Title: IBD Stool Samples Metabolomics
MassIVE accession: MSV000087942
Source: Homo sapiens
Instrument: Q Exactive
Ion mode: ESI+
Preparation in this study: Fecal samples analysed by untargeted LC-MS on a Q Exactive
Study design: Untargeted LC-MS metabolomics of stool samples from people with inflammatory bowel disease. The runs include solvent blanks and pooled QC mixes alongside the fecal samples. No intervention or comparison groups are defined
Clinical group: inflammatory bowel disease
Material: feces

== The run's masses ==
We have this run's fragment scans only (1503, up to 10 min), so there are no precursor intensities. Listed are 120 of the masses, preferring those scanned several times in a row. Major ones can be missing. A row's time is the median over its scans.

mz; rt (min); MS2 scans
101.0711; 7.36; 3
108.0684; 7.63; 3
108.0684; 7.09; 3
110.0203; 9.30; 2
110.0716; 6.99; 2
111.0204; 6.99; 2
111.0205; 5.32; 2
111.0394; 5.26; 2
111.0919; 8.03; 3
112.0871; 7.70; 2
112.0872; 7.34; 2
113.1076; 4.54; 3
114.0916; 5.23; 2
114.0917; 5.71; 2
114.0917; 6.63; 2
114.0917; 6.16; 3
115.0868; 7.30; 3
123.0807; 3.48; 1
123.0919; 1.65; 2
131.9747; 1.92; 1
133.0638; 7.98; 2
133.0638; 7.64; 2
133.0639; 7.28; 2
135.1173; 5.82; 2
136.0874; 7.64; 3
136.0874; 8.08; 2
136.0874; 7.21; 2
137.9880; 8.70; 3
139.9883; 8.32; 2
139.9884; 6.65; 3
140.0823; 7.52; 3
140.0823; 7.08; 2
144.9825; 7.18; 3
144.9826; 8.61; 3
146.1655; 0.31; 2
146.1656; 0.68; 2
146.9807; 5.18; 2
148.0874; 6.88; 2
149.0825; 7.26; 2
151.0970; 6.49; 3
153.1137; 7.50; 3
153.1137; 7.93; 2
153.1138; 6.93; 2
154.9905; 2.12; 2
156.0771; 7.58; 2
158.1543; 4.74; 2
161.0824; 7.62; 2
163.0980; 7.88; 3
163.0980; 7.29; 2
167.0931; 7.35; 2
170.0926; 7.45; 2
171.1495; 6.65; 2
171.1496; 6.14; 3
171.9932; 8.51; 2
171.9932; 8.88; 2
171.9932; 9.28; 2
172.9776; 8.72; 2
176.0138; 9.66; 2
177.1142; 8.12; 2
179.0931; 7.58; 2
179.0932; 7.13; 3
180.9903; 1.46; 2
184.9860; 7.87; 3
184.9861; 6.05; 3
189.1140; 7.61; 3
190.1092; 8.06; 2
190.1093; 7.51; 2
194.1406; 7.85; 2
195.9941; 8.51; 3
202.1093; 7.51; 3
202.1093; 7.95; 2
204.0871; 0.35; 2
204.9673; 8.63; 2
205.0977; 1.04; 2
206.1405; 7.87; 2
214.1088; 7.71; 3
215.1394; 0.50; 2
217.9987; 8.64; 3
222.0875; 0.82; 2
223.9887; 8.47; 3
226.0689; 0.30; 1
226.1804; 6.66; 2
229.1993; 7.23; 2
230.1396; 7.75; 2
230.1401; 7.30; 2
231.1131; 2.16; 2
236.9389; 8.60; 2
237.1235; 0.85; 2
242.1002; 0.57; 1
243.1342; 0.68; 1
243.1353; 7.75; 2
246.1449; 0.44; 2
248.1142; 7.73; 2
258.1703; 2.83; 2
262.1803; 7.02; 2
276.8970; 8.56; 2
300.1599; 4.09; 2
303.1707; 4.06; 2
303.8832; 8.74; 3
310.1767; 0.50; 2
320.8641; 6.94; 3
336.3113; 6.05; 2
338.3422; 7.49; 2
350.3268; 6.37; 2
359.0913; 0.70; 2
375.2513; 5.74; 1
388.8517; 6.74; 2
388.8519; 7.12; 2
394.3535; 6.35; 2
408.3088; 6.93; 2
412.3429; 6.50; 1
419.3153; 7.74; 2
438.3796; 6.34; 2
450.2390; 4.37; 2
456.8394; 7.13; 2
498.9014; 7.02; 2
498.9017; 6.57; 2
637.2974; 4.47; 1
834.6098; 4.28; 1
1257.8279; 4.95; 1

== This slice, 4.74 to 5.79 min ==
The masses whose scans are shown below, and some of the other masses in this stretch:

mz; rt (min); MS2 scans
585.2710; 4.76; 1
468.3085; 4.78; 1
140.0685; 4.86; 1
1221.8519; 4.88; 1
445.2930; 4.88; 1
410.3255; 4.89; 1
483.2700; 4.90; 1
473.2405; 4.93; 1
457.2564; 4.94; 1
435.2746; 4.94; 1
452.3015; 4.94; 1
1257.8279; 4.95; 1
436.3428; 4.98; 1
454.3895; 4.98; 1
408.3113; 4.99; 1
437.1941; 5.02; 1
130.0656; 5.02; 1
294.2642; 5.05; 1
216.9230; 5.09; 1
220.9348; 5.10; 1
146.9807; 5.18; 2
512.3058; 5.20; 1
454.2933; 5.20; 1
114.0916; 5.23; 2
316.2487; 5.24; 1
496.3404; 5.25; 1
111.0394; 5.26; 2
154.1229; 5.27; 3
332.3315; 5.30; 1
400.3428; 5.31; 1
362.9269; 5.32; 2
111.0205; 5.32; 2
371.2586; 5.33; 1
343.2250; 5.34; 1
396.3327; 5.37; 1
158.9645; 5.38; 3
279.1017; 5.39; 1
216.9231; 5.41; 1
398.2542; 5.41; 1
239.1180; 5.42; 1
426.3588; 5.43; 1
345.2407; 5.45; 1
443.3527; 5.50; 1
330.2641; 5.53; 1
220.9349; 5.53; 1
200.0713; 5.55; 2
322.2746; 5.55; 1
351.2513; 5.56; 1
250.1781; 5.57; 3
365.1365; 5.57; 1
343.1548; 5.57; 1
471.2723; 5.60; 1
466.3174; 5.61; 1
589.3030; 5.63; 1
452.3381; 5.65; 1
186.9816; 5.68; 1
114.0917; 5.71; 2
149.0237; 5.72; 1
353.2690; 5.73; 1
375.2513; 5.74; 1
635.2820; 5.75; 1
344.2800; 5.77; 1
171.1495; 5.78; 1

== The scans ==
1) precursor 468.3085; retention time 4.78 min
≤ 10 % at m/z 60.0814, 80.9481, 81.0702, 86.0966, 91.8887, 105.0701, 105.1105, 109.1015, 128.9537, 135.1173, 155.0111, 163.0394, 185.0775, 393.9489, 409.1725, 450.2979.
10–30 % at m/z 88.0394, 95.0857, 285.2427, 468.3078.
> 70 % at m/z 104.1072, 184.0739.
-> lysophosphatidylcholine; LPC 14:0; C22H46NO7P; [M+H]+.
Assigned peaks:
- m/z 468.3078 C22H47NO7P+ precursor
- m/z 450.2979 C22H45NO6P+ (H2O lost)
- m/z 285.2427 C17H33O3+
- m/z 184.0739 C5H15NO4P+
- m/z 163.0394 C9H7O3+
- m/z 155.0111 C3H8O5P+
- m/z 135.1173 C10H15+
- m/z 109.1015 C8H13+
- m/z 105.0701 C8H9+
- m/z 104.1072 C5H14NO+
- m/z 95.0857 C7H11+
- m/z 88.0394 C3H6NO2+
- m/z 86.0966 C5H12N+
- m/z 81.0702 C6H9+
- m/z 60.0814 C3H10N+

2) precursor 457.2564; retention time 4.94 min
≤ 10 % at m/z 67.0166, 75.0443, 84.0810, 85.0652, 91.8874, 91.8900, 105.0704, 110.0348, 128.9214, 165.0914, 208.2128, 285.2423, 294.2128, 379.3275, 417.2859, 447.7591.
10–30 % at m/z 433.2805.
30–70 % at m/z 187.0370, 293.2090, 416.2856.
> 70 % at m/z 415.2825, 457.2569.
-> Small ions: 165.0914 C10H13O2+, 110.0348 C4H4N3O+, 105.0704 C8H9+, 85.0652 C5H9O+, 84.0810 C5H10N+, 75.0443 C3H7O2+. No confident formula. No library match.

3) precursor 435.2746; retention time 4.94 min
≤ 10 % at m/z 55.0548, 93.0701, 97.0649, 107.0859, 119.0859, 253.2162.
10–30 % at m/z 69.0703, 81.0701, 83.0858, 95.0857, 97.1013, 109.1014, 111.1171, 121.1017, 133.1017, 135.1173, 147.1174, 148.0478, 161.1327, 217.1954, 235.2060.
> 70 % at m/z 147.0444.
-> C25H39O6+; most likely C25H38O6 as [M+H]+. No structure assigned. Confidence 0.94.
Assigned peaks:
- m/z 253.2162 C16H29O2+
- m/z 235.2060 C16H27O+
- m/z 217.1954 C16H25+
- m/z 161.1327 C12H17+
- m/z 147.1174 C11H15+
- m/z 147.0444 C9H7O2+
- m/z 135.1173 C10H15+
- m/z 133.1017 C10H13+
- m/z 121.1017 C9H13+
- m/z 119.0859 C9H11+
- m/z 111.1171 C8H15+
- m/z 109.1014 C8H13+
- m/z 107.0859 C8H11+
- m/z 97.1013 C7H13+
- m/z 97.0649 C6H9O+
- m/z 95.0857 C7H11+
- m/z 93.0701 C7H9+
- m/z 83.0858 C6H11+
- m/z 81.0701 C6H9+
- m/z 69.0703 C5H9+
- m/z 55.0548 C4H7+

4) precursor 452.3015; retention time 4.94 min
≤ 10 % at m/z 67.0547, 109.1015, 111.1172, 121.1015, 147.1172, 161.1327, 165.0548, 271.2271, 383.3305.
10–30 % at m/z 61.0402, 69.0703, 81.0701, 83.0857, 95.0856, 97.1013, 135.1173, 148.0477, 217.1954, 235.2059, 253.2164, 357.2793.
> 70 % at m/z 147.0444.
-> Comes out with scan 3, and the two masses fit one molecule, C25H38O6, as [M+H]+ there and [M+NH4]+ here. So this ion is probably C25H42NO6+.
Assigned peaks:
- m/z 357.2793 C24H37O2+ (CH5NO4 lost)
- m/z 271.2271 C16H31O3+
- m/z 253.2164 C16H29O2+
- m/z 235.2059 C16H27O+
- m/z 217.1954 C16H25+
- m/z 165.0548 C9H9O3+
- m/z 161.1327 C12H17+
- m/z 147.1172 C11H15+
- m/z 147.0444 C9H7O2+
- m/z 135.1173 C10H15+
- m/z 121.1015 C9H13+
- m/z 111.1172 C8H15+
- m/z 109.1015 C8H13+
- m/z 97.1013 C7H13+
- m/z 95.0856 C7H11+
- m/z 83.0857 C6H11+
- m/z 81.0701 C6H9+
- m/z 69.0703 C5H9+
- m/z 67.0547 C5H7+

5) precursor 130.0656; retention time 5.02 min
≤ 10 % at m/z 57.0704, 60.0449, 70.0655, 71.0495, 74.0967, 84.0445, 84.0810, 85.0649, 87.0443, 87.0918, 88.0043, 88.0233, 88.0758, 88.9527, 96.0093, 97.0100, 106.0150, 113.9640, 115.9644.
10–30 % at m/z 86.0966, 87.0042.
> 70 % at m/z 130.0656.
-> Tentative composition C9H8N+. The call may need more than this one scan.

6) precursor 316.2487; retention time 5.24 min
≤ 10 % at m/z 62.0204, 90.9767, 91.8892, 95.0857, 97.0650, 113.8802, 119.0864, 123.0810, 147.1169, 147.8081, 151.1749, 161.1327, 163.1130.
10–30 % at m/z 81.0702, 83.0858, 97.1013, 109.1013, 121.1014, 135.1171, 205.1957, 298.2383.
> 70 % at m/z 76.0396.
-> The ion is C17H34NO4+. Confidence 1.00. Class: Carboxylic acids and derivatives.
Assigned peaks:
- m/z 298.2383 C17H32NO3+ (H2O lost)
- m/z 205.1957 C15H25+
- m/z 163.1130 C11H15O+
- m/z 161.1327 C12H17+
- m/z 147.1169 C11H15+
- m/z 135.1171 C10H15+
- m/z 123.0810 C8H11O+
- m/z 121.1014 C9H13+
- m/z 119.0864 C9H11+
- m/z 109.1013 C8H13+
- m/z 97.1013 C7H13+
- m/z 97.0650 C6H9O+
- m/z 95.0857 C7H11+
- m/z 83.0858 C6H11+
- m/z 81.0702 C6H9+
- m/z 76.0396 C2H6NO2+

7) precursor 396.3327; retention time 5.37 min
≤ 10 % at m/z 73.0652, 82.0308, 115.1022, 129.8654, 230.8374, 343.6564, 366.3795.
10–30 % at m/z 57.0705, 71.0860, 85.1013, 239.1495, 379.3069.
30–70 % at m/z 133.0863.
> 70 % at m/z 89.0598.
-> [M+NH4]+ of C20H42O6; a weak lead is 2-[2-[2-[2-(2-decoxyethoxy)ethoxy]ethoxy]ethoxy]ethanol, CCCCCCCCCCOCCOCCOCCOCCOCCO or something close to it. Confidence 0.50. Class: Organooxygen compounds.
Assigned peaks:
- m/z 379.3069 C20H43O6+ (NH3 lost)
- m/z 239.1495 C10H23O6+
- m/z 133.0863 C6H13O3+
- m/z 89.0598 C4H9O2+
- m/z 85.1013 C6H13+
- m/z 73.0652 C4H9O+
- m/z 71.0860 C5H11+
- m/z 57.0705 C4H9+

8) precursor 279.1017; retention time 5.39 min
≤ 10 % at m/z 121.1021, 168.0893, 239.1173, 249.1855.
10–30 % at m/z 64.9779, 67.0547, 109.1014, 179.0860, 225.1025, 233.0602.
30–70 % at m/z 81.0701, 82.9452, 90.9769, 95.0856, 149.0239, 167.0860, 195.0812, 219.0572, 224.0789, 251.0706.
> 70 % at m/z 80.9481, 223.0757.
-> Mass differences fit C2H4 to 251.0706, C2H6O to 233.0602. Small ions: 109.1014 C8H13+, 95.0856 C7H11+, 81.0701 C6H9+, 67.0547 C5H7+. No confident formula. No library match.

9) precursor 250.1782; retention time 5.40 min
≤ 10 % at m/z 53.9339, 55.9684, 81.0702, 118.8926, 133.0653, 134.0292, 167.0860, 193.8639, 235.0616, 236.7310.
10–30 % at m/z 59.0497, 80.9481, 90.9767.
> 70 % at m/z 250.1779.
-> The ion is C13H25NNaO2+. Another ion of the same compound would help confirm this.

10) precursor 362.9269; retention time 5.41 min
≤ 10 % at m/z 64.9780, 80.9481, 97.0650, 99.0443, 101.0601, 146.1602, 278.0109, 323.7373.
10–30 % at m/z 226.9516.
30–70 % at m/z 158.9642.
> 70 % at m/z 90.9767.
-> Likely salt cluster ion. Confidence 0.94.

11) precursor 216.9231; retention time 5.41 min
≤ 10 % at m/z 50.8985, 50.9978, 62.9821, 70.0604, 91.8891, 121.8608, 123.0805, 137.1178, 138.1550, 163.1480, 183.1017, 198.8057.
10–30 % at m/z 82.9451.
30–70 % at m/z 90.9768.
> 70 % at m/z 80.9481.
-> Probably not a sample metabolite as such: salt cluster ion, C2O2ClF3Na3+. Confidence 0.97.

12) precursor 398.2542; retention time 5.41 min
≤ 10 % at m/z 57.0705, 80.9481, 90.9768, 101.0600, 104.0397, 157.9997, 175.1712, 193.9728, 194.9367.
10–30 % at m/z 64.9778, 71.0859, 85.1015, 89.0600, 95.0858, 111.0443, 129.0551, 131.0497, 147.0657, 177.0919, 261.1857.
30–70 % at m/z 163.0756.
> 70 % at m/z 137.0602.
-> C21H36NO6+; most likely C21H32O6 as [M+NH4]+. No structure assigned. Confidence 0.77.
Ranked candidates for C21H32O6 [M+NH4]+:
- Diacetoxy-6-gingerdiol, CCCCCC(CC(CCc1ccc(O)c(OC)c1)OC(C)=O)OC(C)=O (0.14)
- COc1cc(CCC(O)CC(=O)CCC2CCC(O)C(OC)C2)ccc1O (0.06)
- COC(=O)CCCCCCC(CC(=O)CCc1ccc(O)c(OC)c1)OC (0.03)
- not listed (0.77)
Assigned peaks:
- m/z 261.1857 C17H25O2+
- m/z 177.0919 C11H13O2+
- m/z 163.0756 C10H11O2+
- m/z 147.0657 C6H11O4+
- m/z 137.0602 C8H9O2+
- m/z 131.0497 C9H7O+
- m/z 129.0551 C6H9O3+
- m/z 111.0443 C6H7O2+
- m/z 101.0600 C5H9O2+
- m/z 95.0858 C7H11+
- m/z 85.1015 C6H13+
- m/z 71.0859 C5H11+
- m/z 57.0705 C4H9+

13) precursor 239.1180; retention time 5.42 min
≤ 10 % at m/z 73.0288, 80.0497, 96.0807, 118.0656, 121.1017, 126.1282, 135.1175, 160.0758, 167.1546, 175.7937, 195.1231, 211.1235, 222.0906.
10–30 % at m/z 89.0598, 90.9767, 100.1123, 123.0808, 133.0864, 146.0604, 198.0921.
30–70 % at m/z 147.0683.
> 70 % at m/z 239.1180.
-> Tentative composition C15H15N2O+. A better scan would help confirm this.

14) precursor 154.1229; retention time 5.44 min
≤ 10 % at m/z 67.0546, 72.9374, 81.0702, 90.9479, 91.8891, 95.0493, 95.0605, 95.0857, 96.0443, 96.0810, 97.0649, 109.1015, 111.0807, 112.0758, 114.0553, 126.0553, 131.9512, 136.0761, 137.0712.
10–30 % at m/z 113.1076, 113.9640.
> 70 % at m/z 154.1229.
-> Tentative composition C9H16NO+.

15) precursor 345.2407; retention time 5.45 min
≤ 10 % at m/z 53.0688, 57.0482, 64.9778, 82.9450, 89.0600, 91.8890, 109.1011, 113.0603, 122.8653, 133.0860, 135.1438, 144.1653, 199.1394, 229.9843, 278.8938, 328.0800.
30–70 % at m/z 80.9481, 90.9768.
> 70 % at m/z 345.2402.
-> Tentative composition C20H34NaO3+. Another ion of the same compound would help confirm this.

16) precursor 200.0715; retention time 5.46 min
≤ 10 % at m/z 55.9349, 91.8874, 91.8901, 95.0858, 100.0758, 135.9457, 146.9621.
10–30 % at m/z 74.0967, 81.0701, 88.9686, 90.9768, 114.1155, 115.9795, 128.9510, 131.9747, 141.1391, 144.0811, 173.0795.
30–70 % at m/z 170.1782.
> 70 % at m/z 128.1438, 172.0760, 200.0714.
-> Mass differences fit CO to 172.0760. Small ions: 144.0811 C10H10N+. No confident formula. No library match.

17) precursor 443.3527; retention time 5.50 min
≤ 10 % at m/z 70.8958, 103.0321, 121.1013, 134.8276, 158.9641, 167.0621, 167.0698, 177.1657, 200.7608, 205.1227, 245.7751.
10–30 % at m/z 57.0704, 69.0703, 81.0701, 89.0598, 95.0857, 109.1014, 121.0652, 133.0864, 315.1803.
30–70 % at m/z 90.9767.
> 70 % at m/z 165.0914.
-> C29H47O3+; most likely C29H46O3 as [M+H]+. No structure assigned. Confidence 0.77.
Ranked candidates for C29H46O3 [M+H]+:
- CC(C)=CCCC(C)=CCCC(C)=CCCC(C)(O)CCc1c(C)c(O)c(C)c(C)c1O (0.17)
- CC(C)=CCCC(C)=CCCC(C)=CCCC(C)(O)CCc1c(C)c(C)c(O)c(O)c1C (0.05)
- not listed (0.78)
Assigned peaks:
- m/z 205.1227 C13H17O2+
- m/z 167.0698 C9H11O3+
- m/z 165.0914 C10H13O2+
- m/z 121.1013 C9H13+
- m/z 121.0652 C8H9O+
- m/z 109.1014 C8H13+
- m/z 95.0857 C7H11+
- m/z 81.0701 C6H9+
- m/z 69.0703 C5H9+
- m/z 57.0704 C4H9+

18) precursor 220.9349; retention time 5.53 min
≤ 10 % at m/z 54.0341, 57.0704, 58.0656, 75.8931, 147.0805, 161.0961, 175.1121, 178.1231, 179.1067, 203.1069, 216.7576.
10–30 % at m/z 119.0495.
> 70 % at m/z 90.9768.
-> Likely inorganic or metal-containing ion. A better scan would help confirm this. Confidence 0.78.

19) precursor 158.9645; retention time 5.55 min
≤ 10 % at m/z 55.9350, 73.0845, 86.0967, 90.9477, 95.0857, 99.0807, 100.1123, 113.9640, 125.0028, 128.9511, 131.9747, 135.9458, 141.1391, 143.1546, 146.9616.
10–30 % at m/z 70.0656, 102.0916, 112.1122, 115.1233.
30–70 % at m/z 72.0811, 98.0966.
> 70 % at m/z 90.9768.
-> No confident formula. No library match.

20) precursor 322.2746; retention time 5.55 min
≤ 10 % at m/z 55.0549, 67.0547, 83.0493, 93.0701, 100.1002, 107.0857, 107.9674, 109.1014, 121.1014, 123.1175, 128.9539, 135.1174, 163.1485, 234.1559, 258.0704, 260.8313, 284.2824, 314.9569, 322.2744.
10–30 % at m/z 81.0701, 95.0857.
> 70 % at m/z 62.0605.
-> Tentatively the lipid NAE 18:3 (C20H35NO2, [M+H]+). Confidence 0.93.
Assigned peaks:
- m/z 322.2744 C20H36NO2+ precursor
- m/z 135.1174 C10H15+
- m/z 121.1014 C9H13+
- m/z 109.1014 C8H13+
- m/z 107.0857 C8H11+
- m/z 95.0857 C7H11+
- m/z 93.0701 C7H9+
- m/z 81.0701 C6H9+
- m/z 67.0547 C5H7+
- m/z 62.0605 C2H8NO+

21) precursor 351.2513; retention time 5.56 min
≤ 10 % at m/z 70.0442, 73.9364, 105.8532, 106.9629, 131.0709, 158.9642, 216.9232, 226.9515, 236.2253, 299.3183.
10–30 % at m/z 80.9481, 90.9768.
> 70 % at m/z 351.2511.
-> The ion is C19H36NaO4+. Another ion of the same compound would help confirm this.

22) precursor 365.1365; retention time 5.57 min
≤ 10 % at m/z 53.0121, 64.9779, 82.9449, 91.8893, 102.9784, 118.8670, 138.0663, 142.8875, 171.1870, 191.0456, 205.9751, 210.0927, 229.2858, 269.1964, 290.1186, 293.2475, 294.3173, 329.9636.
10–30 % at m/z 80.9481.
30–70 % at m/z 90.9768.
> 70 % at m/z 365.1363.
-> The ion is C20H22NaO5+. Another ion of the same compound would help confirm this.

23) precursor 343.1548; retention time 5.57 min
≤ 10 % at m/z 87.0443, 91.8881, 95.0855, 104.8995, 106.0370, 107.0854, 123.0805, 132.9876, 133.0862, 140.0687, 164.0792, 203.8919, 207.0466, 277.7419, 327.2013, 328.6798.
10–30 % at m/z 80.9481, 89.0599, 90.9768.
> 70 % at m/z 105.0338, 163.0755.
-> [M+H]+ of C20H22O5; best candidate, uncertain: Di(propylene glycol) dibenzoate, CC(COCC(C)OC(=O)c1ccccc1)OC(=O)c1ccccc1. Confidence 0.58. Class: Benzene and substituted derivatives.
Ranked candidates for C20H22O5 [M+H]+:
- Di(propylene glycol) dibenzoate, CC(COCC(C)OC(=O)c1ccccc1)OC(=O)c1ccccc1 (0.58)
- 2-(2-benzoyloxypropoxy)propyl benzoate, CC(COC(=O)c1ccccc1)OCC(C)OC(=O)c1ccccc1 (0.11)
- 3-(3-benzoyloxypropoxy)propyl benzoate, O=C(OCCCOCCCOC(=O)c1ccccc1)c1ccccc1 (0.10)
- 2-(1-benzoyloxypropan-2-yloxy)propyl benzoate, CC(COC(=O)c1ccccc1)OC(C)COC(=O)c1ccccc1 (0.09)
- not listed (0.12)
Assigned peaks:
- m/z 163.0755 C10H11O2+
- m/z 123.0805 C8H11O+
- m/z 105.0338 C7H5O+
- m/z 95.0855 C7H11+
- m/z 87.0443 C4H7O2+

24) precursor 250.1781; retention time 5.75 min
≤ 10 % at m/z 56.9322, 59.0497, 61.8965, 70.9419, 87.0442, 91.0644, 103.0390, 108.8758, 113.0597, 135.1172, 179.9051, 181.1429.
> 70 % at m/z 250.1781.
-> The ion is C13H25NNaO2+. Another ion of the same compound would help confirm this.

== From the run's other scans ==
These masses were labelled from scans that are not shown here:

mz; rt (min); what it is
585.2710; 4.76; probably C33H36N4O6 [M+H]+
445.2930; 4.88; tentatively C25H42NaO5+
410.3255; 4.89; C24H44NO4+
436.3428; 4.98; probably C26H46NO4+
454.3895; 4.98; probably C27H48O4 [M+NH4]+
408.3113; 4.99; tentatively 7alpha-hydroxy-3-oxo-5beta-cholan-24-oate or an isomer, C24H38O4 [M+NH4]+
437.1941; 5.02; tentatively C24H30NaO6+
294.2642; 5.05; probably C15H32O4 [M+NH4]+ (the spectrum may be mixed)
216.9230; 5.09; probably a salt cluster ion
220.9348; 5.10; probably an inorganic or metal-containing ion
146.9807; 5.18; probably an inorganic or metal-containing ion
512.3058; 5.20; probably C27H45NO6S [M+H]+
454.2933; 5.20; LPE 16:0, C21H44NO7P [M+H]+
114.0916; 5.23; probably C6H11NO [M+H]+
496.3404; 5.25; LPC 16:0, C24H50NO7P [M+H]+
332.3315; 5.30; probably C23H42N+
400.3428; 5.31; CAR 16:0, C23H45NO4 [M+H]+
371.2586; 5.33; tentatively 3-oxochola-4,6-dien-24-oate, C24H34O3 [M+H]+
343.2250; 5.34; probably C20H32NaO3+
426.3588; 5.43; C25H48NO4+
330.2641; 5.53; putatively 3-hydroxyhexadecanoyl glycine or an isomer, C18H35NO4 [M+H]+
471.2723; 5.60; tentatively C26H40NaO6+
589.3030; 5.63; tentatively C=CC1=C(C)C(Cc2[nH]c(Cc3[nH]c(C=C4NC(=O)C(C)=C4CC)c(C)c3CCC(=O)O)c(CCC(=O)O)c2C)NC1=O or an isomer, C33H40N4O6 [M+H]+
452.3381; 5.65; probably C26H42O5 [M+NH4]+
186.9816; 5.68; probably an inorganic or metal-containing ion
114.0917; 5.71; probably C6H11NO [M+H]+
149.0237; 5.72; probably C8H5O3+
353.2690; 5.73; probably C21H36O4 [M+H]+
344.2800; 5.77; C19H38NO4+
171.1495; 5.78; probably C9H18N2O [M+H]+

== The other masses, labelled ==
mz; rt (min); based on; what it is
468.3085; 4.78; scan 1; LPC 14:0, C22H46NO7P [M+H]+
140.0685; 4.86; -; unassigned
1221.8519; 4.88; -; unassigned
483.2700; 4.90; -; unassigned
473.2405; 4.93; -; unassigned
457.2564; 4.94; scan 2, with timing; probably [M+Na]+ of the molecule that gives 435.2746 (C25H38O6)
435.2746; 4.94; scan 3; probably C25H38O6 [M+H]+
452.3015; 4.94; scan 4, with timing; probably [M+NH4]+ of the molecule that gives 435.2746 (C25H38O6)
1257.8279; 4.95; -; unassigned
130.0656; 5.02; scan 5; tentatively C9H8N+
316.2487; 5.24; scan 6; C17H34NO4+
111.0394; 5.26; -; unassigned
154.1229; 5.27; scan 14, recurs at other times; tentatively C9H16NO+ (perhaps background, or a peak's tail)
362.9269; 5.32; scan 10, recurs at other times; probably a salt cluster ion (perhaps background, or a peak's tail)
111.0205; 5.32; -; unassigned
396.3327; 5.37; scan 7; tentatively 2-[2-[2-[2-(2-decoxyethoxy)ethoxy]ethoxy]ethoxy]ethanol or an isomer, C20H42O6 [M+NH4]+, usually a lab contaminant
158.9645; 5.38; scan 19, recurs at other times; unassigned (perhaps background, or a peak's tail)
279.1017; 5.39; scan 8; unassigned
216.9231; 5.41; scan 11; probably a salt cluster ion
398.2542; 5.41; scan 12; probably C21H32O6 [M+NH4]+
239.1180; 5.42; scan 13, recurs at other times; tentatively C15H15N2O+ (perhaps background, or a peak's tail)
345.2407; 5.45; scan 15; tentatively C20H34NaO3+
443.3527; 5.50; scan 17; probably C29H46O3 [M+H]+
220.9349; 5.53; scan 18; probably an inorganic or metal-containing ion
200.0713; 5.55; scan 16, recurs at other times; unassigned (perhaps background, or a peak's tail)
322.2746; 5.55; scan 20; tentatively NAE 18:3, C20H35NO2 [M+H]+
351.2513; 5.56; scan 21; probably C19H36NaO4+
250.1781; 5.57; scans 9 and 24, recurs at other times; probably C13H25NNaO2+ (perhaps background, or a peak's tail)
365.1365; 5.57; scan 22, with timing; probably [M+Na]+ of the molecule that gives 343.1548 (tentatively Di(propylene glycol) dibenzoate), usually a lab contaminant
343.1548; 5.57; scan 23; tentatively Di(propylene glycol) dibenzoate, C20H22O5 [M+H]+, usually a lab contaminant
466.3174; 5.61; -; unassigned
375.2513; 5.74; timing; probably [M+Na]+ of the molecule that gives 353.2690 (C21H36O4)
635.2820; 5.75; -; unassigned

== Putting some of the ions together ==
- At 4.94 min, 3 masses probably come from one molecule, C25H38O6: 435.2746 [M+H]+, 457.2564 [M+Na]+ and 452.3015 [M+NH4]+.
- At 5.57 min, 2 masses probably come from one molecule, tentatively Di(propylene glycol) dibenzoate (C20H22O5), usually a lab contaminant: 343.1548 [M+H]+ and 365.1365 [M+Na]+.
- At 5.73 min, 2 masses probably come from one molecule, C21H36O4: 353.2690 [M+H]+ and 375.2513 [M+Na]+.